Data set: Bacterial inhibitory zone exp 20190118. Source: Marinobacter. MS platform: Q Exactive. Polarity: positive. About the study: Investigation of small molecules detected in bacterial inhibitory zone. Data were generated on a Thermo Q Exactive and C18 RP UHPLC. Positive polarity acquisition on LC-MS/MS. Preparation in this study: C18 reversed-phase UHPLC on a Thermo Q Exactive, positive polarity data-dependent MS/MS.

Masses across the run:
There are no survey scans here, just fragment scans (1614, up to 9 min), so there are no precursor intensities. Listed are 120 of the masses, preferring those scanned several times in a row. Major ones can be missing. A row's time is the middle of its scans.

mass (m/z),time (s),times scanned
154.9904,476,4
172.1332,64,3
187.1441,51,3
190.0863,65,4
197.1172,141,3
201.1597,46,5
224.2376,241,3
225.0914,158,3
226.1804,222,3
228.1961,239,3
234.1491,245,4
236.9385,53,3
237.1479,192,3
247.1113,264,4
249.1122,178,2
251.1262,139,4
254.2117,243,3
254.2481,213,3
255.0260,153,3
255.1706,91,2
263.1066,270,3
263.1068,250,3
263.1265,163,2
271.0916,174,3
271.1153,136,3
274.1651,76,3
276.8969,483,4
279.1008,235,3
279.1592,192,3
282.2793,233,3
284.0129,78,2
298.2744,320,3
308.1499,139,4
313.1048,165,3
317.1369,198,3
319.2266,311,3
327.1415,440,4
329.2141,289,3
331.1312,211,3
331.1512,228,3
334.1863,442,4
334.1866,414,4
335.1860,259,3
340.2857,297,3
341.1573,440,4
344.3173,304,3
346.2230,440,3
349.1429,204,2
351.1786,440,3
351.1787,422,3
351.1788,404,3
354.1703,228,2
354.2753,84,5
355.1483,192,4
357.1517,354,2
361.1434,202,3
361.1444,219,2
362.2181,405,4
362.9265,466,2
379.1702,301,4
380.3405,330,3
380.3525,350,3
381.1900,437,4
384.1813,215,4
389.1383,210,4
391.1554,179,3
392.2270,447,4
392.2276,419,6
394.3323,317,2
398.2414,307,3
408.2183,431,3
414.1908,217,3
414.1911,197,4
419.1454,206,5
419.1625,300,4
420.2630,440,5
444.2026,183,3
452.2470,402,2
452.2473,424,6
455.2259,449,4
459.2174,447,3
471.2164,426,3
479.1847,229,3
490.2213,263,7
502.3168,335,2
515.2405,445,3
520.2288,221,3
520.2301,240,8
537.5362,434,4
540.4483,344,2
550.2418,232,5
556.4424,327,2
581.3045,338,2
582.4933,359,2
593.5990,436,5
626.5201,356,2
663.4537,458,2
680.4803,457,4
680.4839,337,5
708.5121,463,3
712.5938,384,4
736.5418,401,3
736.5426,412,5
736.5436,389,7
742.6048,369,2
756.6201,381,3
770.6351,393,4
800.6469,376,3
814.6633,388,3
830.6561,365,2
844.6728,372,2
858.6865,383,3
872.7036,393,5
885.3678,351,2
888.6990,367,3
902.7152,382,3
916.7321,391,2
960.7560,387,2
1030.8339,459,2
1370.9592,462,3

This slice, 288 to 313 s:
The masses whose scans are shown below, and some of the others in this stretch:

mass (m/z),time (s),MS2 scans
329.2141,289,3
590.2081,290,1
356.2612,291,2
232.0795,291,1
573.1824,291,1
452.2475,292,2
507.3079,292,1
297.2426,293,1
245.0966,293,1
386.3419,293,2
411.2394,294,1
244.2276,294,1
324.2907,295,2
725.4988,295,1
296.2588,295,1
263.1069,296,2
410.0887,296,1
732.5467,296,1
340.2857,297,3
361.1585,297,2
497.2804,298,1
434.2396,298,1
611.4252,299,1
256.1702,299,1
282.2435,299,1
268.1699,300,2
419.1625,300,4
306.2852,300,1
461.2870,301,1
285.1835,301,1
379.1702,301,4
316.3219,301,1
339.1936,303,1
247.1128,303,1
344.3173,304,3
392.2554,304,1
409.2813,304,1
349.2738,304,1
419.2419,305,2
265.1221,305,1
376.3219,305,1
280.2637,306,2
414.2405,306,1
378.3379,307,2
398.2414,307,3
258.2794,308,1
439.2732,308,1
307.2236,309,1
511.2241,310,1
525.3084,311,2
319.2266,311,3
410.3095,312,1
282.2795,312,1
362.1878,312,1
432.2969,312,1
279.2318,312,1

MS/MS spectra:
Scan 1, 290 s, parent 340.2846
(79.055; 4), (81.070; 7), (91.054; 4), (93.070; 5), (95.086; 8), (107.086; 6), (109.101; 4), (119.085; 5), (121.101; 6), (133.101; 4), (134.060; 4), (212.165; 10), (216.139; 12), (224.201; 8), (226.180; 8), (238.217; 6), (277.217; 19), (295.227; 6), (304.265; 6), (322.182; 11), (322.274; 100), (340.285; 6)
The ion is C20H38NO3+. Confidence 1.00.
Fragment ions: m/z 81.070 C6H9+ | m/z 91.054 C7H7+ | m/z 93.070 C7H9+ | m/z 95.086 C7H11+ | m/z 107.086 C8H11+ | m/z 119.085 C9H11+ | m/z 121.101 C9H13+ | m/z 212.165 C12H22NO2+ (C8H16O lost) | m/z 224.201 C14H26NO+ (C6H12O2 lost) | m/z 226.180 C13H24NO2+ (C7H14O lost) | m/z 238.217 C15H28NO+ (C5H10O2 lost) | m/z 277.217 C18H29O2+ | m/z 295.227 C18H31O3+ (C2H7N lost) | m/z 304.265 C20H34NO+ (2 H2O lost) | m/z 322.274 C20H36NO2+ (H2O lost) | m/z 340.285 precursor

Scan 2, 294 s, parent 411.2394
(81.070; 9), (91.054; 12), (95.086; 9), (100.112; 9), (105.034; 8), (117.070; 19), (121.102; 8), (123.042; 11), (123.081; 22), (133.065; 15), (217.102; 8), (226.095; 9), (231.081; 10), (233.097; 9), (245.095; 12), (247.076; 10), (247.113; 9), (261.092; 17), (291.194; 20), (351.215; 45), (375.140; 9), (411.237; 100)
Low-mass fragments fit 121.102 C9H13+, 117.070 C9H9+, 100.112 C6H14N+, 95.086 C7H11+, 91.054 C7H7+, 81.070 C6H9+.

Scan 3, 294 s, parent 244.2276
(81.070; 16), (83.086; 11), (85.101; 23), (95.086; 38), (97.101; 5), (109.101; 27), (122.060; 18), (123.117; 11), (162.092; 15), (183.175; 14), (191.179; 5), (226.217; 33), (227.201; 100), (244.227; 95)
[M+H]+ of C14H29NO2; a weak lead is N-lauroylethanolamine, CCCCCCCCCCCC(=O)NCCO or something close to it. Confidence 0.51. Class: Organonitrogen compounds.
Fragment ions: m/z 81.070 C6H9+ | m/z 83.086 C6H11+ (C8H19NO2 lost) | m/z 85.101 C6H13+ (C8H17NO2 lost) | m/z 95.086 C7H11+ | m/z 97.101 C7H13+ (C7H17NO2 lost) | m/z 109.101 C8H13+ | m/z 123.117 C9H15+ | m/z 183.175 C12H23O+ (C2H7NO lost) | m/z 191.179 C14H23+ (2 H2O + NH3 lost) | m/z 226.217 C14H28NO+ (H2O lost) | m/z 227.201 C14H27O2+ (NH3 lost) | m/z 244.227 precursor

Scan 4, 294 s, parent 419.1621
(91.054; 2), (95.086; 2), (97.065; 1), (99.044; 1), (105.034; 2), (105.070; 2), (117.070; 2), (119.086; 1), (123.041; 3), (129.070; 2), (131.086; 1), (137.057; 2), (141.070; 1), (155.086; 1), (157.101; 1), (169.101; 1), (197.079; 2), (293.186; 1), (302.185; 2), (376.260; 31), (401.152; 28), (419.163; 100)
Mass differences fit H2O to 401.152. Low-mass fragments fit 129.070 C10H9+, 117.070 C9H9+, 105.070 C8H9+, 95.086 C7H11+, 91.054 C7H7+.

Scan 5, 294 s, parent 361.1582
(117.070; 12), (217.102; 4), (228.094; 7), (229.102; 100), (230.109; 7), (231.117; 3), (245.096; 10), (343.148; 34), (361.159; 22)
Likely formula C27H20O ([M+H]+, ion C27H21O+). Confidence 0.80.
Fragment ions: m/z 117.070 C9H9+ | m/z 229.102 C18H13+ (C9H8O lost) | m/z 245.096 C18H13O+ (C9H8 lost) | m/z 343.148 C27H19+ (H2O lost) | m/z 361.159 precursor

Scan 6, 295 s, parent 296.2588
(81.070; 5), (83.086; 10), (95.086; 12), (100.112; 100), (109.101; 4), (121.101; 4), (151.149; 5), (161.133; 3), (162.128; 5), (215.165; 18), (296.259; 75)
Likely formula C18H33NO2 ([M+H]+, ion C18H34NO2+). Confidence 0.77.
Fragment ions: m/z 81.070 C6H9+ | m/z 83.086 C6H11+ | m/z 95.086 C7H11+ | m/z 100.112 C6H14N+ (C12H20O2 lost) | m/z 109.101 C8H13+ (C10H21NO2 lost) | m/z 121.101 C9H13+ (C9H21NO2 lost) | m/z 151.149 C11H19+ (C7H15NO2 lost) | m/z 162.128 C11H16N+ | m/z 296.259 precursor

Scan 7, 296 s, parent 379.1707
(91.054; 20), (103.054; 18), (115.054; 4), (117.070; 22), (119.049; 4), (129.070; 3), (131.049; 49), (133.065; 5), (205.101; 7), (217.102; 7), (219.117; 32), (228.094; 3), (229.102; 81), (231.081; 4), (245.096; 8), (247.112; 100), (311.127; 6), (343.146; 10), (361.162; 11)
Best ion formula, uncertain: C27H23O2+. Another ion of the same compound would help confirm this. Confidence 0.64.
Fragment ions: m/z 91.054 C7H7+ | m/z 103.054 C8H7+ | m/z 117.070 C9H9+ | m/z 119.049 C8H7O+ | m/z 131.049 C9H7O+ | m/z 133.065 C9H9O+ | m/z 205.101 C16H13+ (C11H10O2 lost) | m/z 217.102 C17H13+ (C10H10O2 lost) | m/z 219.117 C17H15+ (C10H8O2 lost) | m/z 229.102 C18H13+ (C9H10O2 lost) | m/z 245.096 C18H13O+ (C9H10O lost) | m/z 247.112 C18H15O+ (C9H8O lost) | m/z 343.146 C27H19+ (2 H2O lost)

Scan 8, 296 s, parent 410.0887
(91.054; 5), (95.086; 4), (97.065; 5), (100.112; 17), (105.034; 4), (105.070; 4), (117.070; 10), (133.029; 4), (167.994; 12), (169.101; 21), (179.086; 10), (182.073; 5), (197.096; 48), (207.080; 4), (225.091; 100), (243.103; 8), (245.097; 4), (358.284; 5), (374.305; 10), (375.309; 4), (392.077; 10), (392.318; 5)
Mass differences fit H2O to 392.077. Formula candidates: C21H16NO8+, score 0.51; C18H20NO8S+, score 0.14. If C21H16NO8+: peaks explained: 392.077 C21H14NO7+, 225.091 C15H13O2+, 179.086 C14H11+, 117.070 C9H9+, 105.034 C7H5O+, 91.054 C7H7+.

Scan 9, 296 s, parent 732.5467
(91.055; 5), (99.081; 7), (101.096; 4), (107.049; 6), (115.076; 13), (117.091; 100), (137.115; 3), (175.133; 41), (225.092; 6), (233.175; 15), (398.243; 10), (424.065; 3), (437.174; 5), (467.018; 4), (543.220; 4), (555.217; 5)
Likely PPG (12), CC(O)COC(C)COC(C)COC(C)COC(C)COC(C)COC(C)COC(C)COC(C)COC(C)COC(C)COC(C)CO (C36H74O13, [M+NH4]+). Confidence 0.87. Class: Organooxygen compounds.
Structure candidates for C36H74O13 [M+NH4]+, most likely first: 0.87 PPG (12), CC(O)COC(C)COC(C)COC(C)COC(C)COC(C)COC(C)COC(C)COC(C)COC(C)COC(C)COC(C)CO | 0.13 not listed
Fragment ions: m/z 91.055 C7H7+ | m/z 99.081 C6H11O+ | m/z 101.096 C6H13O+ | m/z 107.049 C7H7O+ | m/z 115.076 C6H11O2+ | m/z 117.091 C6H13O2+ | m/z 175.133 C9H19O3+ | m/z 225.092 C15H13O2+ | m/z 233.175 C12H25O4+ | m/z 398.243 C25H34O4+•

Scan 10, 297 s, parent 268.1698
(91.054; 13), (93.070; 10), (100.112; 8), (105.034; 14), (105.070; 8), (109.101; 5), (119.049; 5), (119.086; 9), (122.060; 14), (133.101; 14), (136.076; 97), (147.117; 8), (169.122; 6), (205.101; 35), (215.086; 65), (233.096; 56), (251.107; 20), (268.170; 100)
Likely formula C18H21NO ([M+H]+, ion C18H22NO+). Confidence 0.72.
Fragment ions: m/z 91.054 C7H7+ (C11H15NO lost) | m/z 93.070 C7H9+ (C11H13NO lost) | m/z 100.112 C6H14N+ (C12H8O lost) | m/z 105.034 C7H5O+ (C11H17N lost) | m/z 105.070 C8H9+ (C10H13NO lost) | m/z 109.101 C8H13+ (C10H9NO lost) | m/z 119.049 C8H7O+ (C10H15N lost) | m/z 119.086 C9H11+ (C9H11NO lost) | m/z 122.060 C7H8NO+ (C11H14 lost) | m/z 133.101 C10H13+ (C8H9NO lost) | m/z 136.076 C8H10NO+ (C10H12 lost) | m/z 147.117 C11H15+ (C7H7NO lost) | m/z 205.101 C16H13+ | m/z 268.170 precursor

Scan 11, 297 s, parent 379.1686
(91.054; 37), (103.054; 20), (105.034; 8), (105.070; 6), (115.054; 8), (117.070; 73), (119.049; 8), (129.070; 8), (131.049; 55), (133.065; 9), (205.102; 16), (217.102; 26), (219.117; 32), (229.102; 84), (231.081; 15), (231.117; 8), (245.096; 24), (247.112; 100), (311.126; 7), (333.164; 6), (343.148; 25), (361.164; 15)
Best ion formula, uncertain: C27H23O2+. Another ion of the same compound would help confirm this. Confidence 0.75.
Fragment ions: m/z 91.054 C7H7+ | m/z 103.054 C8H7+ | m/z 105.034 C7H5O+ | m/z 105.070 C8H9+ | m/z 115.054 C9H7+ | m/z 117.070 C9H9+ | m/z 119.049 C8H7O+ | m/z 129.070 C10H9+ | m/z 131.049 C9H7O+ | m/z 133.065 C9H9O+ | m/z 205.102 C16H13+ (C11H10O2 lost) | m/z 217.102 C17H13+ (C10H10O2 lost) | m/z 219.117 C17H15+ (C10H8O2 lost) | m/z 229.102 C18H13+ (C9H10O2 lost) | m/z 231.081 C17H11O+ (C10H12O lost) | m/z 231.117 C18H15+ (C9H8O2 lost) | m/z 245.096 C18H13O+ (C9H10O lost) | m/z 247.112 C18H15O+ (C9H8O lost) | m/z 333.164 C26H21+ (CH2O2 lost) | m/z 343.148 C27H19+ (2 H2O lost)

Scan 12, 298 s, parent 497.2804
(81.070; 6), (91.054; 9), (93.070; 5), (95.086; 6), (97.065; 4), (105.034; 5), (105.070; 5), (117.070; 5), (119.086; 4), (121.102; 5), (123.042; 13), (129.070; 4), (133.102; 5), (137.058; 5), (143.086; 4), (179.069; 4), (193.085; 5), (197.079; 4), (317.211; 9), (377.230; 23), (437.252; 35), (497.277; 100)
Low-mass fragments fit 143.086 C11H11+, 133.102 C10H13+, 129.070 C10H9+, 121.102 C9H13+, 119.086 C9H11+, 117.070 C9H9+, 105.070 C8H9+, 95.086 C7H11+, 93.070 C7H9+, 91.054 C7H7+, 81.070 C6H9+.

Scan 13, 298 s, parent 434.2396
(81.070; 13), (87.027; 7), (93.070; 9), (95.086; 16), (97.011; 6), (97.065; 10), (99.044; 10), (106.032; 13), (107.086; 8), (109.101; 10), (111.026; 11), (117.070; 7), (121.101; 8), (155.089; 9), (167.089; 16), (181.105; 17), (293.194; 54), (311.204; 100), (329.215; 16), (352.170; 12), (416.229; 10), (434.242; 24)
Best ion formula, uncertain: C21H40NO4S2+. A better scan would help confirm this. Confidence 0.69.
Fragment ions: m/z 81.070 C6H9+ | m/z 87.027 C4H7S+ | m/z 93.070 C7H9+ | m/z 95.086 C7H11+ | m/z 97.011 C5H5S+ | m/z 97.065 C6H9O+ | m/z 99.044 C5H7O2+ | m/z 106.032 C3H8NOS+ | m/z 107.086 C8H11+ | m/z 109.101 C8H13+ | m/z 111.026 C6H7S+ | m/z 117.070 C9H9+ | m/z 121.101 C9H13+ | m/z 155.089 C9H15S+ | m/z 167.089 C10H15S+ | m/z 181.105 C11H17S+ | m/z 293.194 C18H29OS+ | m/z 311.204 C18H31O2S+ (C3H9NO2S lost) | m/z 329.215 C18H33O3S+ (C3H7NOS lost) | m/z 416.229 C21H38NO3S2+ (H2O lost) | m/z 434.242 precursor

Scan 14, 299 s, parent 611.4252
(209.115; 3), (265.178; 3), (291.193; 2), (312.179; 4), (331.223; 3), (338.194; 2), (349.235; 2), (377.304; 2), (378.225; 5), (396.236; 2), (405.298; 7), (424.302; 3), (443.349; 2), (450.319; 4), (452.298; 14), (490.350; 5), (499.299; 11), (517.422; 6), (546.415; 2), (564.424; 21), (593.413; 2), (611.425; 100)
Mass differences fit H2O to 593.413. Formula candidates: C33H59N2O8+, score 0.25.

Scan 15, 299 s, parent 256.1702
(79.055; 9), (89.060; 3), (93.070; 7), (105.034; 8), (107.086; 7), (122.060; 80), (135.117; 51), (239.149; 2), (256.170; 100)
The ion is C17H22NO+. Confidence 1.00. Class: Benzene and substituted derivatives.
Fragment ions: m/z 79.055 C6H7+ (C11H15NO lost) | m/z 93.070 C7H9+ (C10H13NO lost) | m/z 105.034 C7H5O+ (C10H17N lost) | m/z 107.086 C8H11+ (C9H11NO lost) | m/z 122.060 C7H8NO+ (C10H14 lost) | m/z 135.117 C10H15+ (C7H7NO lost) | m/z 256.170 precursor

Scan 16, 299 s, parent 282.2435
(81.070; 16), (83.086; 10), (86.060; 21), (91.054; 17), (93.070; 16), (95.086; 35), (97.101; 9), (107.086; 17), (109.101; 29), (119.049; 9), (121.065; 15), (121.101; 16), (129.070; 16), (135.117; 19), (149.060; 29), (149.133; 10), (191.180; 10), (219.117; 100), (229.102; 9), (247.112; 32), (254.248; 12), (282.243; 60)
The ion is C17H32NO2+. Confidence 0.99.
Fragment ions: m/z 81.070 C6H9+ | m/z 83.086 C6H11+ (C11H21NO2 lost) | m/z 86.060 C4H8NO+ (C13H24O lost) | m/z 91.054 C7H7+ | m/z 93.070 C7H9+ (C10H23NO2 lost) | m/z 95.086 C7H11+ (C10H21NO2 lost) | m/z 97.101 C7H13+ (C10H19NO2 lost) | m/z 107.086 C8H11+ (C9H21NO2 lost) | m/z 109.101 C8H13+ (C9H19NO2 lost) | m/z 119.049 C8H7O+ | m/z 121.065 C8H9O+ | m/z 121.101 C9H13+ (C8H19NO2 lost) | m/z 129.070 C10H9+ | m/z 135.117 C10H15+ (C7H17NO2 lost) | m/z 149.133 C11H17+ (C6H15NO2 lost) | m/z 191.180 C14H23+ (C3H9NO2 lost) | m/z 254.248 C16H32NO+ (CO lost) | m/z 282.243 precursor

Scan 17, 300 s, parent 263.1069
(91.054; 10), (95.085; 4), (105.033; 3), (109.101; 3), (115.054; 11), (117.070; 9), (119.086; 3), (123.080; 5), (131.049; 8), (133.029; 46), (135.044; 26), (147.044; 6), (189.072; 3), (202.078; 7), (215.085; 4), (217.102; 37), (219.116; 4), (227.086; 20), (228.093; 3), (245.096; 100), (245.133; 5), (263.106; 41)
The ion is C18H15O2+. Confidence 1.00.
Fragment ions: m/z 91.054 C7H7+ (C11H8O2 lost) | m/z 115.054 C9H7+ (C9H8O2 lost) | m/z 117.070 C9H9+ (C9H6O2 lost) | m/z 131.049 C9H7O+ (C9H8O lost) | m/z 133.029 C8H5O2+ (C10H10 lost) | m/z 135.044 C8H7O2+ (C10H8 lost) | m/z 147.044 C9H7O2+ (C9H8 lost) | m/z 217.102 C17H13+ (CH2O2 lost) | m/z 227.086 C18H11+ (2 H2O lost) | m/z 245.096 C18H13O+ (H2O lost) | m/z 263.106 precursor

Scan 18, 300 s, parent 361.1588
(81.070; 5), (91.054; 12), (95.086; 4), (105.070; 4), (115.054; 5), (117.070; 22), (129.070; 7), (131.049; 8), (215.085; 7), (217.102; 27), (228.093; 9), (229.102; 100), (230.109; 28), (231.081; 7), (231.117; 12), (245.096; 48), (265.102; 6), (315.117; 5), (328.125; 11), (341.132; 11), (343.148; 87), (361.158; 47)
Likely formula C27H20O ([M+H]+, ion C27H21O+). Confidence 0.80.
Fragment ions: m/z 81.070 C6H9+ | m/z 91.054 C7H7+ | m/z 95.086 C7H11+ | m/z 105.070 C8H9+ | m/z 115.054 C9H7+ | m/z 117.070 C9H9+ | m/z 129.070 C10H9+ | m/z 131.049 C9H7O+ | m/z 215.085 C17H11+ (C10H10O lost) | m/z 217.102 C17H13+ (C10H8O lost) | m/z 229.102 C18H13+ (C9H8O lost) | m/z 230.109 C18H14+• | m/z 231.081 C17H11O+ (C10H10 lost) | m/z 231.117 C18H15+ (C9H6O lost) | m/z 245.096 C18H13O+ (C9H8 lost) | m/z 265.102 C21H13+ (C6H8O lost) | m/z 315.117 C25H15+ (C2H6O lost) | m/z 328.125 C26H16+• | m/z 343.148 C27H19+ (H2O lost) | m/z 361.158 precursor

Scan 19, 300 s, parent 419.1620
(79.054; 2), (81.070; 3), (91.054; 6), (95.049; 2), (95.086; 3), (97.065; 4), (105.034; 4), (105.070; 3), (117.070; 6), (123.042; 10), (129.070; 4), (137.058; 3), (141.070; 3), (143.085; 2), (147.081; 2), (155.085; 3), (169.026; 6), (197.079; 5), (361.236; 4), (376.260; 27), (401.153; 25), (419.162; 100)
Mass differences fit H2O to 401.153. Low-mass fragments fit 155.085 C12H11+, 143.085 C11H11+, 141.070 C11H9+, 129.070 C10H9+, 117.070 C9H9+, 105.070 C8H9+, 95.086 C7H11+, 91.054 C7H7+, 81.070 C6H9+, 79.054 C6H7+.

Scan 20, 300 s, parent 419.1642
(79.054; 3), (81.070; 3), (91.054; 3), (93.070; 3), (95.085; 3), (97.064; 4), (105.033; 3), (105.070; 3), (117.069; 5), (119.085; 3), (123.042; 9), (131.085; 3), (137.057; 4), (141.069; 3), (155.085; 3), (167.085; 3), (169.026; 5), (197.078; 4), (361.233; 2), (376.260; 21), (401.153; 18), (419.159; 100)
Mass differences fit H2O to 401.153. Low-mass fragments fit 141.069 C11H9+, 105.070 C8H9+, 95.085 C7H11+, 93.070 C7H9+, 91.054 C7H7+, 81.070 C6H9+, 79.054 C6H7+.

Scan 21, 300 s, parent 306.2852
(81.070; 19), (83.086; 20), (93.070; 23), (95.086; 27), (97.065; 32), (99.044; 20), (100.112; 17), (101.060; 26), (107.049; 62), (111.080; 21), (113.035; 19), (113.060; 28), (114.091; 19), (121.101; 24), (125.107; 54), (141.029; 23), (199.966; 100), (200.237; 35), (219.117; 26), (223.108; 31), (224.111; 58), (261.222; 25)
Low-mass fragments fit 100.112 C6H14N+, 95.086 C7H11+, 93.070 C7H9+, 83.086 C6H11+, 81.070 C6H9+.

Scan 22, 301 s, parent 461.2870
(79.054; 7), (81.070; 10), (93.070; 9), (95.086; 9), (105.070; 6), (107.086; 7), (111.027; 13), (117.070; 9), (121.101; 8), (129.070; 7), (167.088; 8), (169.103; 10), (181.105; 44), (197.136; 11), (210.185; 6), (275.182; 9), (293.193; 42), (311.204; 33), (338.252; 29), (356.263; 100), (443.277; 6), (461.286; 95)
Low-mass fragments fit 129.070 C10H9+, 121.101 C9H13+, 117.070 C9H9+, 107.086 C8H11+, 105.070 C8H9+, 95.086 C7H11+, 93.070 C7H9+, 81.070 C6H9+, 79.054 C6H7+.

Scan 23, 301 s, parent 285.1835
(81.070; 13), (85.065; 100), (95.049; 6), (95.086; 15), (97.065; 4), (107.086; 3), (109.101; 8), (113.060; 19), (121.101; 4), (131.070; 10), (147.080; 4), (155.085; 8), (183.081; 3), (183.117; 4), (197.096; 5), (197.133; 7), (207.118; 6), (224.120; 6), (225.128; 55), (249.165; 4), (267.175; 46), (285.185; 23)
The ion is C19H25O2+. Confidence 1.00.
Fragment ions: m/z 81.070 C6H9+ | m/z 85.065 C5H9O+ | m/z 95.049 C6H7O+ (C13H18O lost) | m/z 95.086 C7H11+ (C12H14O2 lost) | m/z 97.065 C6H9O+ (C13H16O lost) | m/z 109.101 C8H13+ (C11H12O2 lost) | m/z 113.060 C6H9O2+ (C13H16 lost) | m/z 155.085 C12H11+ (C7H14O2 lost) | m/z 197.096 C14H13O+ (C5H12O lost) | m/z 197.133 C15H17+ (C4H8O2 lost) | m/z 207.118 C16H15+ | m/z 225.128 C16H17O+ (C3H8O lost) | m/z 267.175 C19H23O+ (H2O lost) | m/z 285.185 precursor

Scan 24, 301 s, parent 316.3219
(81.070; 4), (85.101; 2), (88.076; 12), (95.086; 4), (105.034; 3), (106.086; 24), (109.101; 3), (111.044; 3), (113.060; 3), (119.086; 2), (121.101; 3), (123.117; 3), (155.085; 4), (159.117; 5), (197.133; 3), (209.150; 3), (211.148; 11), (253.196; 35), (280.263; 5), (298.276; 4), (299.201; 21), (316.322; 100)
Low-mass fragments fit 109.101 C8H13+, 106.086 C4H12NO2+, 95.086 C7H11+, 88.076 C4H10NO+, 85.101 C6H13+, 81.070 C6H9+.

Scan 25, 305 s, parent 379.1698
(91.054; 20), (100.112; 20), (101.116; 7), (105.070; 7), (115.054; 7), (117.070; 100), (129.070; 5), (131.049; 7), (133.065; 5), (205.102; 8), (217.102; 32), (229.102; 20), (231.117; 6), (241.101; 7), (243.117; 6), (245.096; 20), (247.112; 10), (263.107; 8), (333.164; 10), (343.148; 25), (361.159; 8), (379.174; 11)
Best ion formula, uncertain: C27H23O2+. Another ion of the same compound would help confirm this. Confidence 0.51.
Fragment ions: m/z 91.054 C7H7+ | m/z 105.070 C8H9+ | m/z 115.054 C9H7+ | m/z 117.070 C9H9+ | m/z 129.070 C10H9+ | m/z 131.049 C9H7O+ | m/z 133.065 C9H9O+ | m/z 205.102 C16H13+ (C11H10O2 lost) | m/z 217.102 C17H13+ (C10H10O2 lost) | m/z 229.102 C18H13+ (C9H10O2 lost) | m/z 231.117 C18H15+ (C9H8O2 lost) | m/z 241.101 C19H13+ (C8H10O2 lost) | m/z 243.117 C19H15+ (C8H8O2 lost) | m/z 245.096 C18H13O+ (C9H10O lost) | m/z 247.112 C18H15O+ (C9H8O lost) | m/z 263.107 C18H15O2+ (C9H8 lost) | m/z 333.164 C26H21+ (CH2O2 lost) | m/z 343.148 C27H19+ (2 H2O lost) | m/z 361.159 C27H21O+ (H2O lost)

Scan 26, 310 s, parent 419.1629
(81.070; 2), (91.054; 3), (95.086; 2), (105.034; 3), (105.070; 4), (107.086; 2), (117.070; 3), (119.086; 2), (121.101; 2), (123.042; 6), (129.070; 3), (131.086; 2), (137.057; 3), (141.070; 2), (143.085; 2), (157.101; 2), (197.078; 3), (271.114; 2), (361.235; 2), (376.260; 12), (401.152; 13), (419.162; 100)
Mass differences fit H2O to 401.152. Low-mass fragments fit 157.101 C12H13+, 143.085 C11H11+, 141.070 C11H9+, 131.086 C10H11+, 129.070 C10H9+, 121.101 C9H13+, 119.086 C9H11+, 117.070 C9H9+, 107.086 C8H11+, 105.070 C8H9+, 95.086 C7H11+, 91.054 C7H7+, 81.070 C6H9+.

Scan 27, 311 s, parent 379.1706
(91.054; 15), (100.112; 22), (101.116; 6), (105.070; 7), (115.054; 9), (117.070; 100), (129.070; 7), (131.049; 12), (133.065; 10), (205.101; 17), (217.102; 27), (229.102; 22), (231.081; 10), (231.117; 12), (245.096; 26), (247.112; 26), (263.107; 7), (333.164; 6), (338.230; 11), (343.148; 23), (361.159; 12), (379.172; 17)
Mass differences fit H2O to 361.159, 2 H2O to 343.148. Low-mass fragments fit 129.070 C10H9+, 117.070 C9H9+, 115.054 C9H7+, 105.070 C8H9+, 100.112 C6H14N+, 91.054 C7H7+. Formula candidates: C19H27N2O4S+, score 0.21.

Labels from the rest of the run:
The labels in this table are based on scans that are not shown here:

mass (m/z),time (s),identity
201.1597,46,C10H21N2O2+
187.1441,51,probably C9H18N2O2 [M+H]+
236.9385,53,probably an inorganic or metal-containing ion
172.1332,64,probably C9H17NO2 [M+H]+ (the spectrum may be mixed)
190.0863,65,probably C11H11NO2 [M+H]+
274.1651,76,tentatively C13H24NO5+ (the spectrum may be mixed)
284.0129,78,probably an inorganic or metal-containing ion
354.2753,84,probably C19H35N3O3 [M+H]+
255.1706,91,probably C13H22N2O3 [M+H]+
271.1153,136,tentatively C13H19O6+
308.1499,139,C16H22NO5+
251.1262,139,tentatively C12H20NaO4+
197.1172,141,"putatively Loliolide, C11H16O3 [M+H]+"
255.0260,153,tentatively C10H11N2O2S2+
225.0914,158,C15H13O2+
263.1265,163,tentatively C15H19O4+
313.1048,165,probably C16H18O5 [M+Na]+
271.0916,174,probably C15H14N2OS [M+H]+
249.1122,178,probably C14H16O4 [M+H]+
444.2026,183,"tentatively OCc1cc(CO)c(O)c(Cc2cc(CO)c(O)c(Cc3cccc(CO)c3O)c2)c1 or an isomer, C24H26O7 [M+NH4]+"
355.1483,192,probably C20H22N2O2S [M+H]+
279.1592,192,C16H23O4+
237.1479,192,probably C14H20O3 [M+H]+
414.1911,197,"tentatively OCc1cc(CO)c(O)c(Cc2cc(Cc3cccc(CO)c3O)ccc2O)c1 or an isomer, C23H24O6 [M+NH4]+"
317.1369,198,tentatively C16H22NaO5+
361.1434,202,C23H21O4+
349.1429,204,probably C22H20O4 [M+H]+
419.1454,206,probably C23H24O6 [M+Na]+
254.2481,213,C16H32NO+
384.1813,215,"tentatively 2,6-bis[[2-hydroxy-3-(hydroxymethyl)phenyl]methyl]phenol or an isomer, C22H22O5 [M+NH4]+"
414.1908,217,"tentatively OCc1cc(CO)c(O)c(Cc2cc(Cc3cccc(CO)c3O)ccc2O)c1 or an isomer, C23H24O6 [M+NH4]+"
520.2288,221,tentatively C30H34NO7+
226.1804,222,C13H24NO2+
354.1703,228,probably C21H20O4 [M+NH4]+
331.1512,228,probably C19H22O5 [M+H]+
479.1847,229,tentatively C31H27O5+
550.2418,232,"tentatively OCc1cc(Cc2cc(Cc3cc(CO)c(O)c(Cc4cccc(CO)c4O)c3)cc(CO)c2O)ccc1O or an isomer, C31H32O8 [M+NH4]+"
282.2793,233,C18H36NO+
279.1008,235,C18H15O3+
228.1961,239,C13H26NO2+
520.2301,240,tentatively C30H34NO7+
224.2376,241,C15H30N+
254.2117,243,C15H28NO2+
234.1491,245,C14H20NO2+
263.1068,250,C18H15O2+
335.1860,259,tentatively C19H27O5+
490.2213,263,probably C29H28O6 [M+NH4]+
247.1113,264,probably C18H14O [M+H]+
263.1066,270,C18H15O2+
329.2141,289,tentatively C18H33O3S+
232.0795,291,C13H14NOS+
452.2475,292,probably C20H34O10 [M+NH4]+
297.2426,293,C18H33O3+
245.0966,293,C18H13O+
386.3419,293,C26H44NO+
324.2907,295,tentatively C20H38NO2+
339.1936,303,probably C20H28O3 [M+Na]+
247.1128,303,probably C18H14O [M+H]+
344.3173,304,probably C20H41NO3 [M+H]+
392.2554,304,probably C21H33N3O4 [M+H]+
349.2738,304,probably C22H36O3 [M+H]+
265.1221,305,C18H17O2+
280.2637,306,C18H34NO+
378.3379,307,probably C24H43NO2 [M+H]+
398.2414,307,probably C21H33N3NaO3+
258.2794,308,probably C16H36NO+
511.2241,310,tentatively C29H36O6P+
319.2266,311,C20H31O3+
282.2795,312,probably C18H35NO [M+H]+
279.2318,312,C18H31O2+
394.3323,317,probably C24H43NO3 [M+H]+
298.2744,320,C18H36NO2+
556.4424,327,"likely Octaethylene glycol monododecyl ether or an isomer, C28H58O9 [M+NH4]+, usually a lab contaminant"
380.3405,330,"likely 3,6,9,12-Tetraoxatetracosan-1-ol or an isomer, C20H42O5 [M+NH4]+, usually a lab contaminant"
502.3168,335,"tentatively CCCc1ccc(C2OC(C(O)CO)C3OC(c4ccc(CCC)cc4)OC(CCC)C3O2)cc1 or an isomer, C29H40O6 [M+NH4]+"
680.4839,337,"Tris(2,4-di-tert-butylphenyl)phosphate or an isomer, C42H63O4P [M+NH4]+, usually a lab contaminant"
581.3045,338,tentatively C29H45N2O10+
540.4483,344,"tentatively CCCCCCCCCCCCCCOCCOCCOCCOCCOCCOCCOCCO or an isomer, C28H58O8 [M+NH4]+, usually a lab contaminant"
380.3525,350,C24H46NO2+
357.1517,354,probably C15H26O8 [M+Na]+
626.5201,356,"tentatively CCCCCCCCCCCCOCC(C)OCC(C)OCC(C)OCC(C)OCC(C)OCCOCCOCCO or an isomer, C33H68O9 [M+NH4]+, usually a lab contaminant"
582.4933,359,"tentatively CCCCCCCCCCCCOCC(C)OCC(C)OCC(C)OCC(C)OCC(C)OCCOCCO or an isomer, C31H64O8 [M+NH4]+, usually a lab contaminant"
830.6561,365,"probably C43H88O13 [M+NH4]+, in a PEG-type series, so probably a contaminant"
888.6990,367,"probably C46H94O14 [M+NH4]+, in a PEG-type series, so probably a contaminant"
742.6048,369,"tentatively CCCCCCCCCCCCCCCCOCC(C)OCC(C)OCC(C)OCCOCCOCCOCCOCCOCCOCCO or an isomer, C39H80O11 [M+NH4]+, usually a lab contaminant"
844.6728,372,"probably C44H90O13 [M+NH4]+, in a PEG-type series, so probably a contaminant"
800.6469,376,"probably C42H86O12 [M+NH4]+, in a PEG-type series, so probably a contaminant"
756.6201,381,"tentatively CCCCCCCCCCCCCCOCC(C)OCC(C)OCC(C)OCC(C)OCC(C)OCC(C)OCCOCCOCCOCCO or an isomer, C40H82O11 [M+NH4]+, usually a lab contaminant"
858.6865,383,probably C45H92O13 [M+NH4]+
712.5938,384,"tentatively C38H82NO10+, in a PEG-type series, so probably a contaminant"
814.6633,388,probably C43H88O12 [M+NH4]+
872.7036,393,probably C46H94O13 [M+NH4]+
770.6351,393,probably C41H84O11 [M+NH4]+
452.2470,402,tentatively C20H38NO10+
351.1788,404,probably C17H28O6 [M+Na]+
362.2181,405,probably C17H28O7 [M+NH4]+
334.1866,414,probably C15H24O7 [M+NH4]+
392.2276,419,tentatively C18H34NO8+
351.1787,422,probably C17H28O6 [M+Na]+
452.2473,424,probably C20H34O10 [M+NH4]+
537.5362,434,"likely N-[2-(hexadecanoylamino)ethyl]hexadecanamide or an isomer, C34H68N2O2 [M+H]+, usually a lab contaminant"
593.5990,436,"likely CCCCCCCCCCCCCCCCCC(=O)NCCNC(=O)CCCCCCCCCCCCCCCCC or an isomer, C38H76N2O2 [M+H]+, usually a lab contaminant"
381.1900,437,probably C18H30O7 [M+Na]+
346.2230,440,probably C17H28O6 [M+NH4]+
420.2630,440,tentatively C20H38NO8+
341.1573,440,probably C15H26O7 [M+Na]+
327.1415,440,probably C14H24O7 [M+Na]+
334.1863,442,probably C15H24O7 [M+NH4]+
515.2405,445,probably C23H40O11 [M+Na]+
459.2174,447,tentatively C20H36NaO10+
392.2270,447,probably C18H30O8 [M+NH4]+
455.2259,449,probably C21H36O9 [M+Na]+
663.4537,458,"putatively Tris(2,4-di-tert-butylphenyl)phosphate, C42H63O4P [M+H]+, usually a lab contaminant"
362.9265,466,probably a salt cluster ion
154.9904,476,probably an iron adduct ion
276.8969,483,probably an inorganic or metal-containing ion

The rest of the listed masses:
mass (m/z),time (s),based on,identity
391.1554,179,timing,probably [M+H-2H2O]+ of the molecule that gives 444.2026 (C24H26O7)
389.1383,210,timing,probably [M+Na]+ of the molecule that gives 384.1813 (C22H22O5)
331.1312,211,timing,probably [M+H-2H2O]+ of the molecule that gives 384.1813 (C22H22O5)
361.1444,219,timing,probably [M+H-2H2O]+ of the molecule that gives 414.1908 (C23H24O6)
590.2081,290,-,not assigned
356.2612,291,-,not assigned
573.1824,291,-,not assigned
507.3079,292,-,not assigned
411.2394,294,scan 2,not assigned
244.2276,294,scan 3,"tentatively N-lauroylethanolamine or an isomer, C14H29NO2 [M+H]+"
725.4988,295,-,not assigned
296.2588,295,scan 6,probably C18H33NO2 [M+H]+
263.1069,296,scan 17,C18H15O2+
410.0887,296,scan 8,not assigned
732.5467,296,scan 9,"likely PPG (12), C36H74O13 [M+NH4]+, usually a lab contaminant"
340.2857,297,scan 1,C20H38NO3+
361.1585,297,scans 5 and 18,probably C27H20O [M+H]+
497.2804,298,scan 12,not assigned
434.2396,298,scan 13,tentatively C21H40NO4S2+
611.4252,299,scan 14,not assigned
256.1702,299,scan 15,C17H22NO+
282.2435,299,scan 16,C17H32NO2+
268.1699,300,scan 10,probably C18H21NO [M+H]+
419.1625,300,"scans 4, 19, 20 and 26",not assigned
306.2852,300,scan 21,not assigned
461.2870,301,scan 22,not assigned
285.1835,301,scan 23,C19H25O2+
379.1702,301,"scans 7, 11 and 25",tentatively C27H23O2+
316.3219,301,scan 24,not assigned
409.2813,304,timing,probably [M+NH4]+ of the molecule that gives 392.2554 (C21H33N3O4)
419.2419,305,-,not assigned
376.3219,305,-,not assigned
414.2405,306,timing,probably [M+Na]+ of the molecule that gives 392.2554 (C21H33N3O4)
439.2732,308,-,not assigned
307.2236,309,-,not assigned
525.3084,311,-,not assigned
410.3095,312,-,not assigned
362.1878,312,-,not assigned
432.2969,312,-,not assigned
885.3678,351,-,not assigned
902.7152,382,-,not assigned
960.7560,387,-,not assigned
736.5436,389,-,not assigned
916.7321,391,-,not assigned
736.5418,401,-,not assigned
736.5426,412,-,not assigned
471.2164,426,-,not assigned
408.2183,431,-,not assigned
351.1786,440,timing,probably [M+Na]+ of the molecule that gives 346.2230 (C17H28O6)
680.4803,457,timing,"probably [M+NH4]+ of the molecule that gives 663.4537 (putatively Tris(2,4-di-tert-butylphenyl)phosphate), usually a lab contaminant"
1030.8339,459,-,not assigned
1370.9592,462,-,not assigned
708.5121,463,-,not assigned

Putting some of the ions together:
- At 183 s, 2 masses probably come from one molecule, tentatively OCc1cc(CO)c(O)c(Cc2cc(CO)c(O)c(Cc3cccc(CO)c3O)c2)c1 or an isomer (C24H26O7): 444.2026 [M+NH4]+ and 391.1554 [M+H-2H2O]+.
- At 215 s, 3 masses probably come from one molecule, tentatively 2,6-bis[[2-hydroxy-3-(hydroxymethyl)phenyl]methyl]phenol or an isomer (C22H22O5): 384.1813 [M+NH4]+, 389.1383 [M+Na]+ and 331.1312 [M+H-2H2O]+.
- At 217 s, 2 masses probably come from one molecule, tentatively OCc1cc(CO)c(O)c(Cc2cc(Cc3cccc(CO)c3O)ccc2O)c1 or an isomer (C23H24O6): 414.1908 [M+NH4]+ and 361.1444 [M+H-2H2O]+.
- At 304 s, 3 masses probably come from one molecule, C21H33N3O4: 392.2554 [M+H]+, 414.2405 [M+Na]+ and 409.2813 [M+NH4]+.
- At 440 s, 2 masses probably come from one molecule, C17H28O6: 346.2230 [M+NH4]+ and 351.1786 [M+Na]+.
- At 458 s, 2 masses probably come from one molecule, putatively Tris(2,4-di-tert-butylphenyl)phosphate (C42H63O4P), usually a lab contaminant: 663.4537 [M+H]+ and 680.4803 [M+NH4]+.